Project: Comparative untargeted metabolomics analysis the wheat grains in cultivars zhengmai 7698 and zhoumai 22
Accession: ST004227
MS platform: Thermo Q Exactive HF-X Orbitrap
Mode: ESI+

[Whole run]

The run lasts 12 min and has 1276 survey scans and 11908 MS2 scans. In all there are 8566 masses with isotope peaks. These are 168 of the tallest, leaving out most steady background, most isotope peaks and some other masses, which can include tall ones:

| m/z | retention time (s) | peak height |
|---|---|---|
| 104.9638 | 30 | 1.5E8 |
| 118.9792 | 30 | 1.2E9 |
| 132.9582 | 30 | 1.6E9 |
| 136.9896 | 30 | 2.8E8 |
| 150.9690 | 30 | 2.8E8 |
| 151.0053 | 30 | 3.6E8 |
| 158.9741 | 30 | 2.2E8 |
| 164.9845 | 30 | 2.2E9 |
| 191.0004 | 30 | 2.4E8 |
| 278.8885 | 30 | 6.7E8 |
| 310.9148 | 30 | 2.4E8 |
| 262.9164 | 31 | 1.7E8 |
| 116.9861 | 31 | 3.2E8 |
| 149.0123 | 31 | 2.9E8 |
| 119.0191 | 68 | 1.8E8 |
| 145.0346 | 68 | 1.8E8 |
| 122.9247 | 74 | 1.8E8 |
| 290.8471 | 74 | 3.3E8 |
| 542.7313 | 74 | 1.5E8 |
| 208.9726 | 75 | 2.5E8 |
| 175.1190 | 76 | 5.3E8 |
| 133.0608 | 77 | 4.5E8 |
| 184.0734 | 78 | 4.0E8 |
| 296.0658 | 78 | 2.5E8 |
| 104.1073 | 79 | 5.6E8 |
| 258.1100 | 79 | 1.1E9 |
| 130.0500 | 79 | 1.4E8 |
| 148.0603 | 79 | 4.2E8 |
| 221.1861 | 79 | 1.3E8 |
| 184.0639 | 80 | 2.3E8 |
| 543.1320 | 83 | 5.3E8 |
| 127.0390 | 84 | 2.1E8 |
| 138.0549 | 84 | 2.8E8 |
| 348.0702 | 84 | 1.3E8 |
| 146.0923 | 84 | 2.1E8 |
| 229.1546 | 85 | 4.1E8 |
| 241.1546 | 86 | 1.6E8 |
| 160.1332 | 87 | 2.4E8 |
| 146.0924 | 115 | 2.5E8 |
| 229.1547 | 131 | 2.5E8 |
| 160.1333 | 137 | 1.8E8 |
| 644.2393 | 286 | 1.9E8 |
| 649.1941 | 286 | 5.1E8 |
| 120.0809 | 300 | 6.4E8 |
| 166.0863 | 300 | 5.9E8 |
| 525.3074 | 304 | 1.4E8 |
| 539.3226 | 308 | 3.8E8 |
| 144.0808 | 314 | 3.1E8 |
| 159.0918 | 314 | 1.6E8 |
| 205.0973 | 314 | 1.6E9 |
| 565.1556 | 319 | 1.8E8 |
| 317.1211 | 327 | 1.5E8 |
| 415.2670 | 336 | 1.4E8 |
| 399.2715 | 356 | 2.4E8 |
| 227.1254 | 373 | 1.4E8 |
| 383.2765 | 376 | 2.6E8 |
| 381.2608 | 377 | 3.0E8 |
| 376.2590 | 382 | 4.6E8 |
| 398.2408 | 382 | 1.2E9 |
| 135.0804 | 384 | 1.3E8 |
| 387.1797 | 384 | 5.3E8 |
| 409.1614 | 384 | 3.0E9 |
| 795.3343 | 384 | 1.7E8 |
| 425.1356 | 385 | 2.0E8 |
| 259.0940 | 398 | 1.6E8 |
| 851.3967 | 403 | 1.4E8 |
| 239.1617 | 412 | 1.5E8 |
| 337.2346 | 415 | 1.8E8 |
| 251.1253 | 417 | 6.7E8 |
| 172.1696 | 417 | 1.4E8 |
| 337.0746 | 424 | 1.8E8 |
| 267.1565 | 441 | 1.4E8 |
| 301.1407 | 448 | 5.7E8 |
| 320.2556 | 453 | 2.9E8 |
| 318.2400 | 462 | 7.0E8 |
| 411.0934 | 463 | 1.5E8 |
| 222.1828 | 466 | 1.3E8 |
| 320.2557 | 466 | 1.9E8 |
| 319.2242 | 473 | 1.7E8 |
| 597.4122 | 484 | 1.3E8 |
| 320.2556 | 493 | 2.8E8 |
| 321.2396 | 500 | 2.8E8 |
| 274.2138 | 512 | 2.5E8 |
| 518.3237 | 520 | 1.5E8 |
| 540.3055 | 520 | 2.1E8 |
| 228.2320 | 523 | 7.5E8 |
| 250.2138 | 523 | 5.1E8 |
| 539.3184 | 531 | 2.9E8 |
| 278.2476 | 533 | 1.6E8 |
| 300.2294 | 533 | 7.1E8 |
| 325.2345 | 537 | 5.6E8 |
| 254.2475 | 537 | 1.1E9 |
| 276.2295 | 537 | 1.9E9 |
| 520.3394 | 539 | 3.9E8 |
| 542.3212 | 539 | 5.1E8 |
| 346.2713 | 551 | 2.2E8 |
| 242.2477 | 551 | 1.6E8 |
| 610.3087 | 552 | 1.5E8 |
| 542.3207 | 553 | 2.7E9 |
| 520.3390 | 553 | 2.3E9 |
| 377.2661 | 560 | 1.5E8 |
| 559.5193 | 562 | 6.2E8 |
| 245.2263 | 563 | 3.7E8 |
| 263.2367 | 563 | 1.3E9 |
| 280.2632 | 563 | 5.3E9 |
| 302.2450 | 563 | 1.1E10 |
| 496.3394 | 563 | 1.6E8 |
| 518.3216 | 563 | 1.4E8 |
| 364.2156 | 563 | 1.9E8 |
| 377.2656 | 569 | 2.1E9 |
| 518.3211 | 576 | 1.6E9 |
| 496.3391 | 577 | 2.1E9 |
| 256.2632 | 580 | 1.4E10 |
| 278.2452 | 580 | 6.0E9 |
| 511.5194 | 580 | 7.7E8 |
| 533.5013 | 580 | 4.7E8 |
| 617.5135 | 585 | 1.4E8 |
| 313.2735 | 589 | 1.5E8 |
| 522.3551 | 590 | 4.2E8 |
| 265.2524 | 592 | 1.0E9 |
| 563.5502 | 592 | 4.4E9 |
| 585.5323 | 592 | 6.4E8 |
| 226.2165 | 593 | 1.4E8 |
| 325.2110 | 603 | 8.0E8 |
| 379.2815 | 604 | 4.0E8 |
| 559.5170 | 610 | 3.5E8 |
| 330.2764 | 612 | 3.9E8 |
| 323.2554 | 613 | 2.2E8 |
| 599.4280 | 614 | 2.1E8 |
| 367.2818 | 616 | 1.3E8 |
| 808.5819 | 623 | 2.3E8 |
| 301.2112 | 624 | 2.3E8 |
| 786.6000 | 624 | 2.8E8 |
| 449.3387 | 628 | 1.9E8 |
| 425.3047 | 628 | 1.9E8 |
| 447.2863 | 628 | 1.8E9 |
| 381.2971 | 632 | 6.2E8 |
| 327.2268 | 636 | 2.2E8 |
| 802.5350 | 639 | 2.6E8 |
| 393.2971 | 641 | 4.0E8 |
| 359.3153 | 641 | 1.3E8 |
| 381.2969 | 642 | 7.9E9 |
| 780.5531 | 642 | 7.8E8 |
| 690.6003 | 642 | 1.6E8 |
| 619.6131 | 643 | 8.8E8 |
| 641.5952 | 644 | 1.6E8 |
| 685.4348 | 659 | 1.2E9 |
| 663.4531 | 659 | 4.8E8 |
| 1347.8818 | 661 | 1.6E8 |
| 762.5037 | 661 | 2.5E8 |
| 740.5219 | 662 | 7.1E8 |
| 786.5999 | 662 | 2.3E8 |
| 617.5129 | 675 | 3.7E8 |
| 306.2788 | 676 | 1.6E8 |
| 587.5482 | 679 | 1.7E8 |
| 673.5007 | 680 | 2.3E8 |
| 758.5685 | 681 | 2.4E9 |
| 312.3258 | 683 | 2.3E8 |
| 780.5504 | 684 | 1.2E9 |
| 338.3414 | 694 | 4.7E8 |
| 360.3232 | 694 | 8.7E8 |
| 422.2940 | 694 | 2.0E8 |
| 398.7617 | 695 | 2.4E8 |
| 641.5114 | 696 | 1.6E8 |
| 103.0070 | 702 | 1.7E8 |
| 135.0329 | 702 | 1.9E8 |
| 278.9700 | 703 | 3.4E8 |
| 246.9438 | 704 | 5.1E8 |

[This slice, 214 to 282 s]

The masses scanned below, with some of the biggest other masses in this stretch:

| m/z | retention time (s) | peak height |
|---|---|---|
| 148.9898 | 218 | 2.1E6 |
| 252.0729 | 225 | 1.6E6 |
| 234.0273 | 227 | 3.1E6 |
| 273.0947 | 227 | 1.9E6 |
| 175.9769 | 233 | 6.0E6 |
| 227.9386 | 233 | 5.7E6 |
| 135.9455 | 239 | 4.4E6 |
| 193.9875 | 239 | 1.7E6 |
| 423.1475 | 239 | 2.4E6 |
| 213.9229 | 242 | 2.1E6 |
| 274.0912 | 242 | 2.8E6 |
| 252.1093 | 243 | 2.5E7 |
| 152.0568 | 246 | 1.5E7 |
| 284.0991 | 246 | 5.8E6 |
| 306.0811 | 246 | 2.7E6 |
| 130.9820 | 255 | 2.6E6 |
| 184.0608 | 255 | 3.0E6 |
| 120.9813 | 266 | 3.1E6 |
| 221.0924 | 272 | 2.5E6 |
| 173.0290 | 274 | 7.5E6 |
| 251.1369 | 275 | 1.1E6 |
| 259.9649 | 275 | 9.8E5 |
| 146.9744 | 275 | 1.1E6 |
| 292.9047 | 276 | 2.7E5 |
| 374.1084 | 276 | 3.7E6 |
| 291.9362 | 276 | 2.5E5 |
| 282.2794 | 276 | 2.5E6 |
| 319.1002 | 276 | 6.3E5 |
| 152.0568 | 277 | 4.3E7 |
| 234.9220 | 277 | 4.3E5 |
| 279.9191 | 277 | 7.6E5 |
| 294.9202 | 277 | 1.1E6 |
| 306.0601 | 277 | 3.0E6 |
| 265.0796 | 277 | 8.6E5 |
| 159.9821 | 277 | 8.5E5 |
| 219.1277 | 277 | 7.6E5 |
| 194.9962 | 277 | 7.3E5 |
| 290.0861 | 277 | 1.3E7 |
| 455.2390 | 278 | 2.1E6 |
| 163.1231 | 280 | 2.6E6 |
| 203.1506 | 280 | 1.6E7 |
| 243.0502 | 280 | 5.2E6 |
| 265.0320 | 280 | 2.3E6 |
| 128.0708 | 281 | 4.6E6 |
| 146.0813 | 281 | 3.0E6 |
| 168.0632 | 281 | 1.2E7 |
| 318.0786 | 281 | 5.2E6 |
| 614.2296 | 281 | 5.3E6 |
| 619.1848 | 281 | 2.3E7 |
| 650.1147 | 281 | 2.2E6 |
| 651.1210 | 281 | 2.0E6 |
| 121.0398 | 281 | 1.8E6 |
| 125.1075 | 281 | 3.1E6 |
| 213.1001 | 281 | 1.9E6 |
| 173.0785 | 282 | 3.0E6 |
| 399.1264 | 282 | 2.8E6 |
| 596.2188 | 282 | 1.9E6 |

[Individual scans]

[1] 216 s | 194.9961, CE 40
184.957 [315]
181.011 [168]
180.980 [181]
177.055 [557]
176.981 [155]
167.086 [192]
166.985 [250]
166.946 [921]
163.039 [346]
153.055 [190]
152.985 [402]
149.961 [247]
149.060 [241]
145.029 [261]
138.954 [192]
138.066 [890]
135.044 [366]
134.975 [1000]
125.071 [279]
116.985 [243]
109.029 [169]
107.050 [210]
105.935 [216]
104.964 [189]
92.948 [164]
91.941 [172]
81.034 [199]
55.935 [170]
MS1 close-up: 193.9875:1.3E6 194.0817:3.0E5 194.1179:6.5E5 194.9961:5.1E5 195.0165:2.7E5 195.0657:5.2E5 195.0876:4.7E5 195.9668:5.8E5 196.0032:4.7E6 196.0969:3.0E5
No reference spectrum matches. No confident formula. Mass differences fit C2H2O to 152.985, C2H4O2 to 134.975. The spectrum may be mixed.

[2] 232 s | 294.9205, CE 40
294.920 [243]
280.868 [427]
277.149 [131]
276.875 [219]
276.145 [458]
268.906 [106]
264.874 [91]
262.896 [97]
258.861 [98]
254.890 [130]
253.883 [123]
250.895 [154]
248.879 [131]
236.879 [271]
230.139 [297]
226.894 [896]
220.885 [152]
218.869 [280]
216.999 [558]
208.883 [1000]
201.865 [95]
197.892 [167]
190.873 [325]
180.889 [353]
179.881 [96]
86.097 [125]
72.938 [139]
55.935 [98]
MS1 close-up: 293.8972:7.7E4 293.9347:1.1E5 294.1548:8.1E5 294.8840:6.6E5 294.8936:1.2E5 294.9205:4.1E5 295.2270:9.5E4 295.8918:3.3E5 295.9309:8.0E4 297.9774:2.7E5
Reads as inorganic or metal-containing ion. Estimated probability 0.80. The spectrum may be mixed.

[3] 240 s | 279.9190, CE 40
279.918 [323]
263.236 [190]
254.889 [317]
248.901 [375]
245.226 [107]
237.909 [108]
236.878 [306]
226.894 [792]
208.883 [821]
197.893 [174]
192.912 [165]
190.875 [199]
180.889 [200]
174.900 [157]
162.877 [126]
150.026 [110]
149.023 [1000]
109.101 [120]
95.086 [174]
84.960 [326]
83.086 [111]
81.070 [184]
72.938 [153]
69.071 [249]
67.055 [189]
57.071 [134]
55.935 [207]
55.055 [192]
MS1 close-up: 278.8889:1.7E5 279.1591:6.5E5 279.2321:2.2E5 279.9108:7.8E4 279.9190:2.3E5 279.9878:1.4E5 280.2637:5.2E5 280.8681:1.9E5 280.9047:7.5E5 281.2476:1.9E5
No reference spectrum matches. No confident formula. Fragments with one fitting formula: 69.071 C5H9+, 67.055 C5H7+, 57.071 C4H9+, 55.055 C4H7+. The spectrum may be mixed.

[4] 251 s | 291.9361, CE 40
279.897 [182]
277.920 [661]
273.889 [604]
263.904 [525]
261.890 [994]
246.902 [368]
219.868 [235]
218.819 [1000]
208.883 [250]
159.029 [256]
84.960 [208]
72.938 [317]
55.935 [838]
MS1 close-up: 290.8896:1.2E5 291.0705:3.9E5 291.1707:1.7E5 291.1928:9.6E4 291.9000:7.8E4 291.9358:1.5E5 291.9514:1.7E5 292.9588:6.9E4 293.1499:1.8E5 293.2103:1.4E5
Reads as inorganic or metal-containing ion. Estimated probability 0.80. The spectrum may be mixed.

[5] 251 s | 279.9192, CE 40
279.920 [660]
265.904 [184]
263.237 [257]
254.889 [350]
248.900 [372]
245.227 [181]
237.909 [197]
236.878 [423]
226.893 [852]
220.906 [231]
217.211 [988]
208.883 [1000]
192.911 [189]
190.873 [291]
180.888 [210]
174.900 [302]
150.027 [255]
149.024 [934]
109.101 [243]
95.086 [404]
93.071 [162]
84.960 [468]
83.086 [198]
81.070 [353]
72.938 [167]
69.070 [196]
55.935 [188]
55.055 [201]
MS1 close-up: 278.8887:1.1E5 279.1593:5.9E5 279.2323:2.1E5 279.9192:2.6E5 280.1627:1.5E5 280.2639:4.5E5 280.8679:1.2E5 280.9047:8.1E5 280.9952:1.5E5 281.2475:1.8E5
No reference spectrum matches. No confident formula. Fragments with one fitting formula: 69.070 C5H9+, 55.055 C4H7+. The spectrum may be mixed.

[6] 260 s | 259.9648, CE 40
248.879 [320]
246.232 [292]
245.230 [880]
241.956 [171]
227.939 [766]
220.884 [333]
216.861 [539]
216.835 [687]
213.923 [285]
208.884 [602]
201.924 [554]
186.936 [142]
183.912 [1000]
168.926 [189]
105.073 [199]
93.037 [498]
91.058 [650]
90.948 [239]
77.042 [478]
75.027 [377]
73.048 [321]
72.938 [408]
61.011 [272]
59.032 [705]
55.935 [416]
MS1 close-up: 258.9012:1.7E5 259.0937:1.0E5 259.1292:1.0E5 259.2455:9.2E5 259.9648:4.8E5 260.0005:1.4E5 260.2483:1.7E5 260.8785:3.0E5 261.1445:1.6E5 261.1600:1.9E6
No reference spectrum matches. No confident formula. Mass differences fit CH4O to 227.939. The spectrum may be mixed.

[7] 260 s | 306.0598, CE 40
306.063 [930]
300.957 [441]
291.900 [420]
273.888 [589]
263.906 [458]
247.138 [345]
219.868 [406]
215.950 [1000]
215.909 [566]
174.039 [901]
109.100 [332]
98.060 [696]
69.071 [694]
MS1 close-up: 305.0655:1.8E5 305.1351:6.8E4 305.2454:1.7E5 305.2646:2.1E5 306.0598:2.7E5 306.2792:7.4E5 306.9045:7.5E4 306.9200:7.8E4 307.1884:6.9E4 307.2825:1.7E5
Best ion formula, uncertain: C10H13KN5O4+. This ion alone may not settle the call. The spectrum may be mixed.

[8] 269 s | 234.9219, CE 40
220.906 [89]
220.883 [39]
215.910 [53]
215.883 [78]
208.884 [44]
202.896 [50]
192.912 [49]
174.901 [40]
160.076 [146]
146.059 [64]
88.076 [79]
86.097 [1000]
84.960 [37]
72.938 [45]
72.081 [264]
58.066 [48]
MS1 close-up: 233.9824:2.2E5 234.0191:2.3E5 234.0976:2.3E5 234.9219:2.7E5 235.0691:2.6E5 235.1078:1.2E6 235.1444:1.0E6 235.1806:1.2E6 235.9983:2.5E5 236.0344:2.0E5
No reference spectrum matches. No confident formula. The spectrum may be mixed.

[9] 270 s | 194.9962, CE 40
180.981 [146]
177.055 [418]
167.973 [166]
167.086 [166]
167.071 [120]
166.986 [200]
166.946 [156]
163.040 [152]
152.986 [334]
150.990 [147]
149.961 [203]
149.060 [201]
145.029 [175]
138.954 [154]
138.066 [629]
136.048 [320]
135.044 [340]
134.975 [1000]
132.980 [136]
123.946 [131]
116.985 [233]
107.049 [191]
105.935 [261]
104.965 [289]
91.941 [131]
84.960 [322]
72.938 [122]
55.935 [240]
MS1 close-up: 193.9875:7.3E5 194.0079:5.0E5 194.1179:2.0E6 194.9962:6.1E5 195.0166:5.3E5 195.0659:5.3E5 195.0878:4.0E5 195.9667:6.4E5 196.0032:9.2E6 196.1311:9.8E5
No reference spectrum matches. No confident formula. Mass differences fit C2H2O to 152.986, C2H4O2 to 134.975. The spectrum may be mixed.

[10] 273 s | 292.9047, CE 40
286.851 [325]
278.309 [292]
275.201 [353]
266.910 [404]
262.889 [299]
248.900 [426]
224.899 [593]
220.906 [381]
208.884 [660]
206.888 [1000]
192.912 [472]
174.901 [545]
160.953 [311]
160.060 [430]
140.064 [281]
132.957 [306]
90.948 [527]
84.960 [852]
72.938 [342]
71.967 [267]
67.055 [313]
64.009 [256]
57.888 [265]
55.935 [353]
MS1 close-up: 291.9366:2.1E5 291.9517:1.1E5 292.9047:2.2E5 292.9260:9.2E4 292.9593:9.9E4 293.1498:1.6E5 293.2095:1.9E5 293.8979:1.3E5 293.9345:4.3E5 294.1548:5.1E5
Reads as inorganic or metal-containing ion. Estimated probability 0.65. The spectrum may be mixed.

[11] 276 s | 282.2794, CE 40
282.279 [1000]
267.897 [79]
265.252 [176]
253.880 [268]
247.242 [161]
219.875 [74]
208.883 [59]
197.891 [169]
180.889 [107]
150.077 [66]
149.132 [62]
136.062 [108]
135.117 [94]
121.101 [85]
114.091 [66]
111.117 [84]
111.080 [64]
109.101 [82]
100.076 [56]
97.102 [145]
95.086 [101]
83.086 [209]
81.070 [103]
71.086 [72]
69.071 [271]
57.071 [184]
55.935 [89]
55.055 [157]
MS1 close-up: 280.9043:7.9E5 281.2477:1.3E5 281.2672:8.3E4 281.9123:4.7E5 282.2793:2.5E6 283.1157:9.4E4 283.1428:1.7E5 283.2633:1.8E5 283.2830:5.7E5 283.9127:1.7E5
Likely formula C18H35NO ([M+H]+, ion C18H36NO+). Estimated probability 0.75.
Peak assignments: 55.055 C4H7+ | 57.071 C4H9+ | 69.071 C5H9+ | 71.086 C5H11+ | 81.070 C6H9+ | 83.086 C6H11+ | 95.086 C7H11+ | 97.102 C7H13+ | 100.076 C5H10NO+ | 109.101 C8H13+ | 111.080 C7H11O+ | 111.117 C8H15+ | 114.091 C6H12NO+ | 121.101 C9H13+ | 135.117 C10H15+ | 149.132 C11H17+ | 247.242 C18H31+ (H2O + NH3 lost) | 265.252 C18H33O+ (NH3 lost) | 282.279 C18H36NO+ (precursor)

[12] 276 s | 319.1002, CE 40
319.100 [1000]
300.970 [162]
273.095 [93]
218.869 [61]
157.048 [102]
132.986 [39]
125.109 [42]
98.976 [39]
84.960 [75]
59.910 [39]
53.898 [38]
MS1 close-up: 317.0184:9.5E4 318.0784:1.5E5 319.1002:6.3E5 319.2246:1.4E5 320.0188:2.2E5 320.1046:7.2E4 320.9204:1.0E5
The ion is C11H20NaO9+. A better scan would help confirm this.

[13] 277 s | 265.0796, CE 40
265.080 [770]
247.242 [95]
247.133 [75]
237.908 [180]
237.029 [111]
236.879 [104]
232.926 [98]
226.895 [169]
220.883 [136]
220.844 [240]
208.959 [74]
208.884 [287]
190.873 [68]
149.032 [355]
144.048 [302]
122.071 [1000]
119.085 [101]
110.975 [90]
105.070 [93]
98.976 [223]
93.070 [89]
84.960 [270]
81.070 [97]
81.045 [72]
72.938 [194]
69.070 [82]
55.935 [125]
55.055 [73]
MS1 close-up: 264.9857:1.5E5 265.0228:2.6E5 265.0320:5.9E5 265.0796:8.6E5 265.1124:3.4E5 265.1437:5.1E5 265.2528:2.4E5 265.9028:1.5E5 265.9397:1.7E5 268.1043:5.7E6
The ion is C10H14N2NaO5+. A better scan would help confirm this. The spectrum may be mixed.

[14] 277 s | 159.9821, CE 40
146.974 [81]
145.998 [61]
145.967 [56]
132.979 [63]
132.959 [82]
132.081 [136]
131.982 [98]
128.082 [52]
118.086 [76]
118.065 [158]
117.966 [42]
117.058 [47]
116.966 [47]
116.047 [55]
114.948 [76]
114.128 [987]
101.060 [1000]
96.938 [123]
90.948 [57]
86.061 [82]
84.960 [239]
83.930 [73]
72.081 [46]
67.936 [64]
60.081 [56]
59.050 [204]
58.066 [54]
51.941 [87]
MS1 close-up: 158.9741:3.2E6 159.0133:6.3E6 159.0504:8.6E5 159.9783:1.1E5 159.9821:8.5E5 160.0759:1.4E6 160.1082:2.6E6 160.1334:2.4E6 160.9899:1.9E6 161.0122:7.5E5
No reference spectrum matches. No confident formula. The spectrum may be mixed.

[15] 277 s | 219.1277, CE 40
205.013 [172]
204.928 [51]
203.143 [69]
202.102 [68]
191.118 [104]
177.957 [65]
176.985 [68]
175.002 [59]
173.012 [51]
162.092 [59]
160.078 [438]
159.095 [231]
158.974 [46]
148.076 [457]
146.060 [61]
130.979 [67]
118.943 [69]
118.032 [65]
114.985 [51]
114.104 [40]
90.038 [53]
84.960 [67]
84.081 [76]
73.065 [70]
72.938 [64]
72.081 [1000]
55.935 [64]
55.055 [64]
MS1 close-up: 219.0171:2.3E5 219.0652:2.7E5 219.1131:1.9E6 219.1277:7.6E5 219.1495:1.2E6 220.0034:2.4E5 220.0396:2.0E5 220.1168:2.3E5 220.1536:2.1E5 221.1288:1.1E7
Likely formula C8H18N4OS ([M+H]+, ion C8H19N4OS+). Estimated probability 0.84. Class: Carboxylic acids and derivatives. A better scan would help confirm this. The spectrum may be mixed.
Peak assignments: 55.055 C4H7+ | 72.081 C4H10N+ | 73.065 C4H9O+ | 84.081 C5H10N+ | 90.038 C3H8NS+ | 114.104 C5H12N3+ | 118.032 C4H8NOS+ | 159.095 C7H15N2S+ (CH4N2O lost) | 202.102 C8H16N3OS+ (NH3 lost)

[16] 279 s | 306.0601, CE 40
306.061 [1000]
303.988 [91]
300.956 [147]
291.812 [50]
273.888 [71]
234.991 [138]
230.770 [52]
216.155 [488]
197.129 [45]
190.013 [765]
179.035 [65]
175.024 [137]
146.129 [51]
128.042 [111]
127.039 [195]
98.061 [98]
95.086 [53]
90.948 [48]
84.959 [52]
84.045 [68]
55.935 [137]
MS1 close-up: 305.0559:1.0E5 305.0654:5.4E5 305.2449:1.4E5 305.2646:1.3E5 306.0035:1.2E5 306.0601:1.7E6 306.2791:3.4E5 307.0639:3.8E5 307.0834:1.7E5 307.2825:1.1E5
[M+K]+ of C10H13N5O4; probably Adenosine, Nc1ncnc2c1ncn2C1OC(CO)C(O)C1O or a near isomer. This ion alone may not settle the call. Estimated probability 0.75.
Peak assignments: 84.045 C4H6NO+ | 95.086 C7H11+ | 98.061 C5H8NO+ | 190.013 C5H5KN5O+ | 306.061 C10H13KN5O4+ (precursor)

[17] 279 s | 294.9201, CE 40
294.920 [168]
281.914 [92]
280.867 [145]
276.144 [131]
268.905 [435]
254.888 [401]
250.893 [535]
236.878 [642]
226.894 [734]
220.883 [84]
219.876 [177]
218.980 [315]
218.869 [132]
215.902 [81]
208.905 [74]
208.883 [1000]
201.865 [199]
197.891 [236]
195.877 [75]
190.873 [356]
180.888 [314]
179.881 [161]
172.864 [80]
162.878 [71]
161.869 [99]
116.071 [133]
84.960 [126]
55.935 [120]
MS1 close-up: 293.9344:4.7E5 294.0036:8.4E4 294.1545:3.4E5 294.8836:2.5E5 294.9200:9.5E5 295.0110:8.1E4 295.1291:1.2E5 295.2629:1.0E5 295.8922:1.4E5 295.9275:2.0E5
Reads as inorganic or metal-containing ion. Estimated probability 0.80.

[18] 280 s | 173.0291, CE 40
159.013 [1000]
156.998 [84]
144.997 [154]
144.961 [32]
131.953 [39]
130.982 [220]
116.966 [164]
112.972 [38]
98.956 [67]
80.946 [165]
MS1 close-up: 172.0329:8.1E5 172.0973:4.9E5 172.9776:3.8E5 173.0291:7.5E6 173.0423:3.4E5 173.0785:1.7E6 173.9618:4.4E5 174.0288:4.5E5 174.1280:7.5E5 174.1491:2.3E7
Probably not a sample metabolite as such: magnesium adduct ion, MgC4H6N4ONa+. Estimated probability 0.83.

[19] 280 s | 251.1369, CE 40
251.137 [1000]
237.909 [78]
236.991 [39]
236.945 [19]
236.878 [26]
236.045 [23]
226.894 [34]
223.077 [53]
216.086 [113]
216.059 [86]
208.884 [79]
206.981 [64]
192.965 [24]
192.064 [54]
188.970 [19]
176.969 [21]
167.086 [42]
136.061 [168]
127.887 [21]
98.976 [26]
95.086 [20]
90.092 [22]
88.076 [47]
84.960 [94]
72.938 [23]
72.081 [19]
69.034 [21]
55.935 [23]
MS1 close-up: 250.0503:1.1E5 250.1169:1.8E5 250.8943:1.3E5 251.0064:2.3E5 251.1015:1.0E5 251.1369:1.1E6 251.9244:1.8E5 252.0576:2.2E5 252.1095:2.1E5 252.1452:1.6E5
The ion is C11H20N2NaO3+. This ion alone may not settle the call.

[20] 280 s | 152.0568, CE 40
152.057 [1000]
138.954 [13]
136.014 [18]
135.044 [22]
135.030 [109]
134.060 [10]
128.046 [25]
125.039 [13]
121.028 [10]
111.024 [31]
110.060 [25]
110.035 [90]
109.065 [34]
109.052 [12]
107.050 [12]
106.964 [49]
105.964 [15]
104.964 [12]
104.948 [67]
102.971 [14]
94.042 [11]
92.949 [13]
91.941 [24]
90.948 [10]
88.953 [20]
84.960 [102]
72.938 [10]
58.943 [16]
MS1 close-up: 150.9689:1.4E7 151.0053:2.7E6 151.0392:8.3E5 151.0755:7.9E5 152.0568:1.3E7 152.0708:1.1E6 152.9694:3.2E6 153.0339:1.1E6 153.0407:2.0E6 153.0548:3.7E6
The ion is C5H6N5O+.

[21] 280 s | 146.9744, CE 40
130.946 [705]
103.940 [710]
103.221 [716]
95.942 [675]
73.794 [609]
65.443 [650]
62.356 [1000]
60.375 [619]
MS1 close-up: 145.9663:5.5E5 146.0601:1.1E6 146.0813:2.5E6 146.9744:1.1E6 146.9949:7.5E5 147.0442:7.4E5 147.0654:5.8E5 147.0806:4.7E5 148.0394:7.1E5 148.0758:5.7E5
Reads as inorganic or metal-containing ion. A better scan would help confirm this. Estimated probability 0.78. The spectrum may be mixed.

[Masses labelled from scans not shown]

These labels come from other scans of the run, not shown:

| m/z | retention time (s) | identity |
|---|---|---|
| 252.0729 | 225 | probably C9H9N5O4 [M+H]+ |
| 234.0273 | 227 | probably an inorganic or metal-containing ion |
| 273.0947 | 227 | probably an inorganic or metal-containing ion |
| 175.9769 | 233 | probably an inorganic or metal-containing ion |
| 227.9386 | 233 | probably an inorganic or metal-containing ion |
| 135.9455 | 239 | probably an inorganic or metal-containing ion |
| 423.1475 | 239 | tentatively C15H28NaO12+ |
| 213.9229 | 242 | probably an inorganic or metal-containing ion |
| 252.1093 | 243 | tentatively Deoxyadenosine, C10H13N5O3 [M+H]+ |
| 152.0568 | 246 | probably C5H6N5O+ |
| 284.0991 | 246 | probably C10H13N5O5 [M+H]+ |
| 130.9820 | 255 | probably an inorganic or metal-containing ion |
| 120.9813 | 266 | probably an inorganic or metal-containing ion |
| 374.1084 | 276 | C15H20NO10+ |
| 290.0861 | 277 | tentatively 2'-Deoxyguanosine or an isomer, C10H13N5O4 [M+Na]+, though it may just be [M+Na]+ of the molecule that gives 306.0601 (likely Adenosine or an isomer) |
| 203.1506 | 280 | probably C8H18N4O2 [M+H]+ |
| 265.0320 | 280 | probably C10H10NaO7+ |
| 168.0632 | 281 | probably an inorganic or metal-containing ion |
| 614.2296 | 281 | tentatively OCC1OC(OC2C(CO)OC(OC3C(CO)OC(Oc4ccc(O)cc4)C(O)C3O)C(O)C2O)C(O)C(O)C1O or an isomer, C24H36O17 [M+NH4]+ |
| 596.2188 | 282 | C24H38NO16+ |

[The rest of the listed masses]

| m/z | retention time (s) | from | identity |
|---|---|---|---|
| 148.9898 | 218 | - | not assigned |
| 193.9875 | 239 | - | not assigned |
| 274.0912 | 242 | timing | probably [M+Na]+ of the molecule that gives 252.1093 (tentatively Deoxyadenosine) |
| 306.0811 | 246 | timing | probably [M+Na]+ of the molecule that gives 284.0991 (C10H13N5O5) |
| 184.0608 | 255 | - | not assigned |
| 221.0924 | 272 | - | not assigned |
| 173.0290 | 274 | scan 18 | probably a magnesium adduct ion |
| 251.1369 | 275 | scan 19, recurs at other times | probably C11H20N2NaO3+ (perhaps background, or a peak's tail) |
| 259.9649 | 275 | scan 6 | not assigned |
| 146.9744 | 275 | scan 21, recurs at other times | probably an inorganic or metal-containing ion (perhaps background, or a peak's tail) |
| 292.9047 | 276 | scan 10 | probably an inorganic or metal-containing ion |
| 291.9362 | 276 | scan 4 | probably an inorganic or metal-containing ion |
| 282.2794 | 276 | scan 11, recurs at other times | probably C18H35NO [M+H]+ (perhaps background, or a peak's tail) |
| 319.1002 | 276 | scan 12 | probably C11H20NaO9+ |
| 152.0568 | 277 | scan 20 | probably C5H6N5O+ |
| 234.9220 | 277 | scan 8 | not assigned |
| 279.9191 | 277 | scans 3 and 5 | not assigned |
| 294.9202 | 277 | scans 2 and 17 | probably an inorganic or metal-containing ion |
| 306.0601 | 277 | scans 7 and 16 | likely Adenosine or an isomer, C10H13N5O4 [M+K]+ |
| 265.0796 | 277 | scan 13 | probably C10H14N2NaO5+ (the spectrum may be mixed) |
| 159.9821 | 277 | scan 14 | not assigned |
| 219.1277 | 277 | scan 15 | probably C8H18N4OS [M+H]+ (the spectrum may be mixed) |
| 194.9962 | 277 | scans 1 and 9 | not assigned |
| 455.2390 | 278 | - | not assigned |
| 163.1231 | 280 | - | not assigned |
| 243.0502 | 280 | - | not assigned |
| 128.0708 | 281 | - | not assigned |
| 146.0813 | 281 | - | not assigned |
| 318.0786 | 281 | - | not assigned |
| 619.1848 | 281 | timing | probably [M+Na]+ of the molecule that gives 614.2296 (C24H36O17) |
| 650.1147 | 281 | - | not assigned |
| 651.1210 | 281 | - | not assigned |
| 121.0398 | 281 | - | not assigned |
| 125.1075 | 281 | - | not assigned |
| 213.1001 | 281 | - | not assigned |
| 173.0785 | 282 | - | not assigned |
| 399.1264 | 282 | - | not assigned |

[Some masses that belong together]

- At 243 s, 2 masses probably come from one molecule, tentatively Deoxyadenosine (C10H13N5O3): 252.1093 [M+H]+ and 274.0912 [M+Na]+.
- At 246 s, 2 masses probably come from one molecule, C10H13N5O5: 284.0991 [M+H]+ and 306.0811 [M+Na]+.
- At 281 s, 2 masses probably come from one molecule, tentatively OCC1OC(OC2C(CO)OC(OC3C(CO)OC(Oc4ccc(O)cc4)C(O)C3O)C(O)C2O)C(O)C(O)C1O or an isomer (C24H36O17): 614.2296 [M+NH4]+ and 619.1848 [M+Na]+.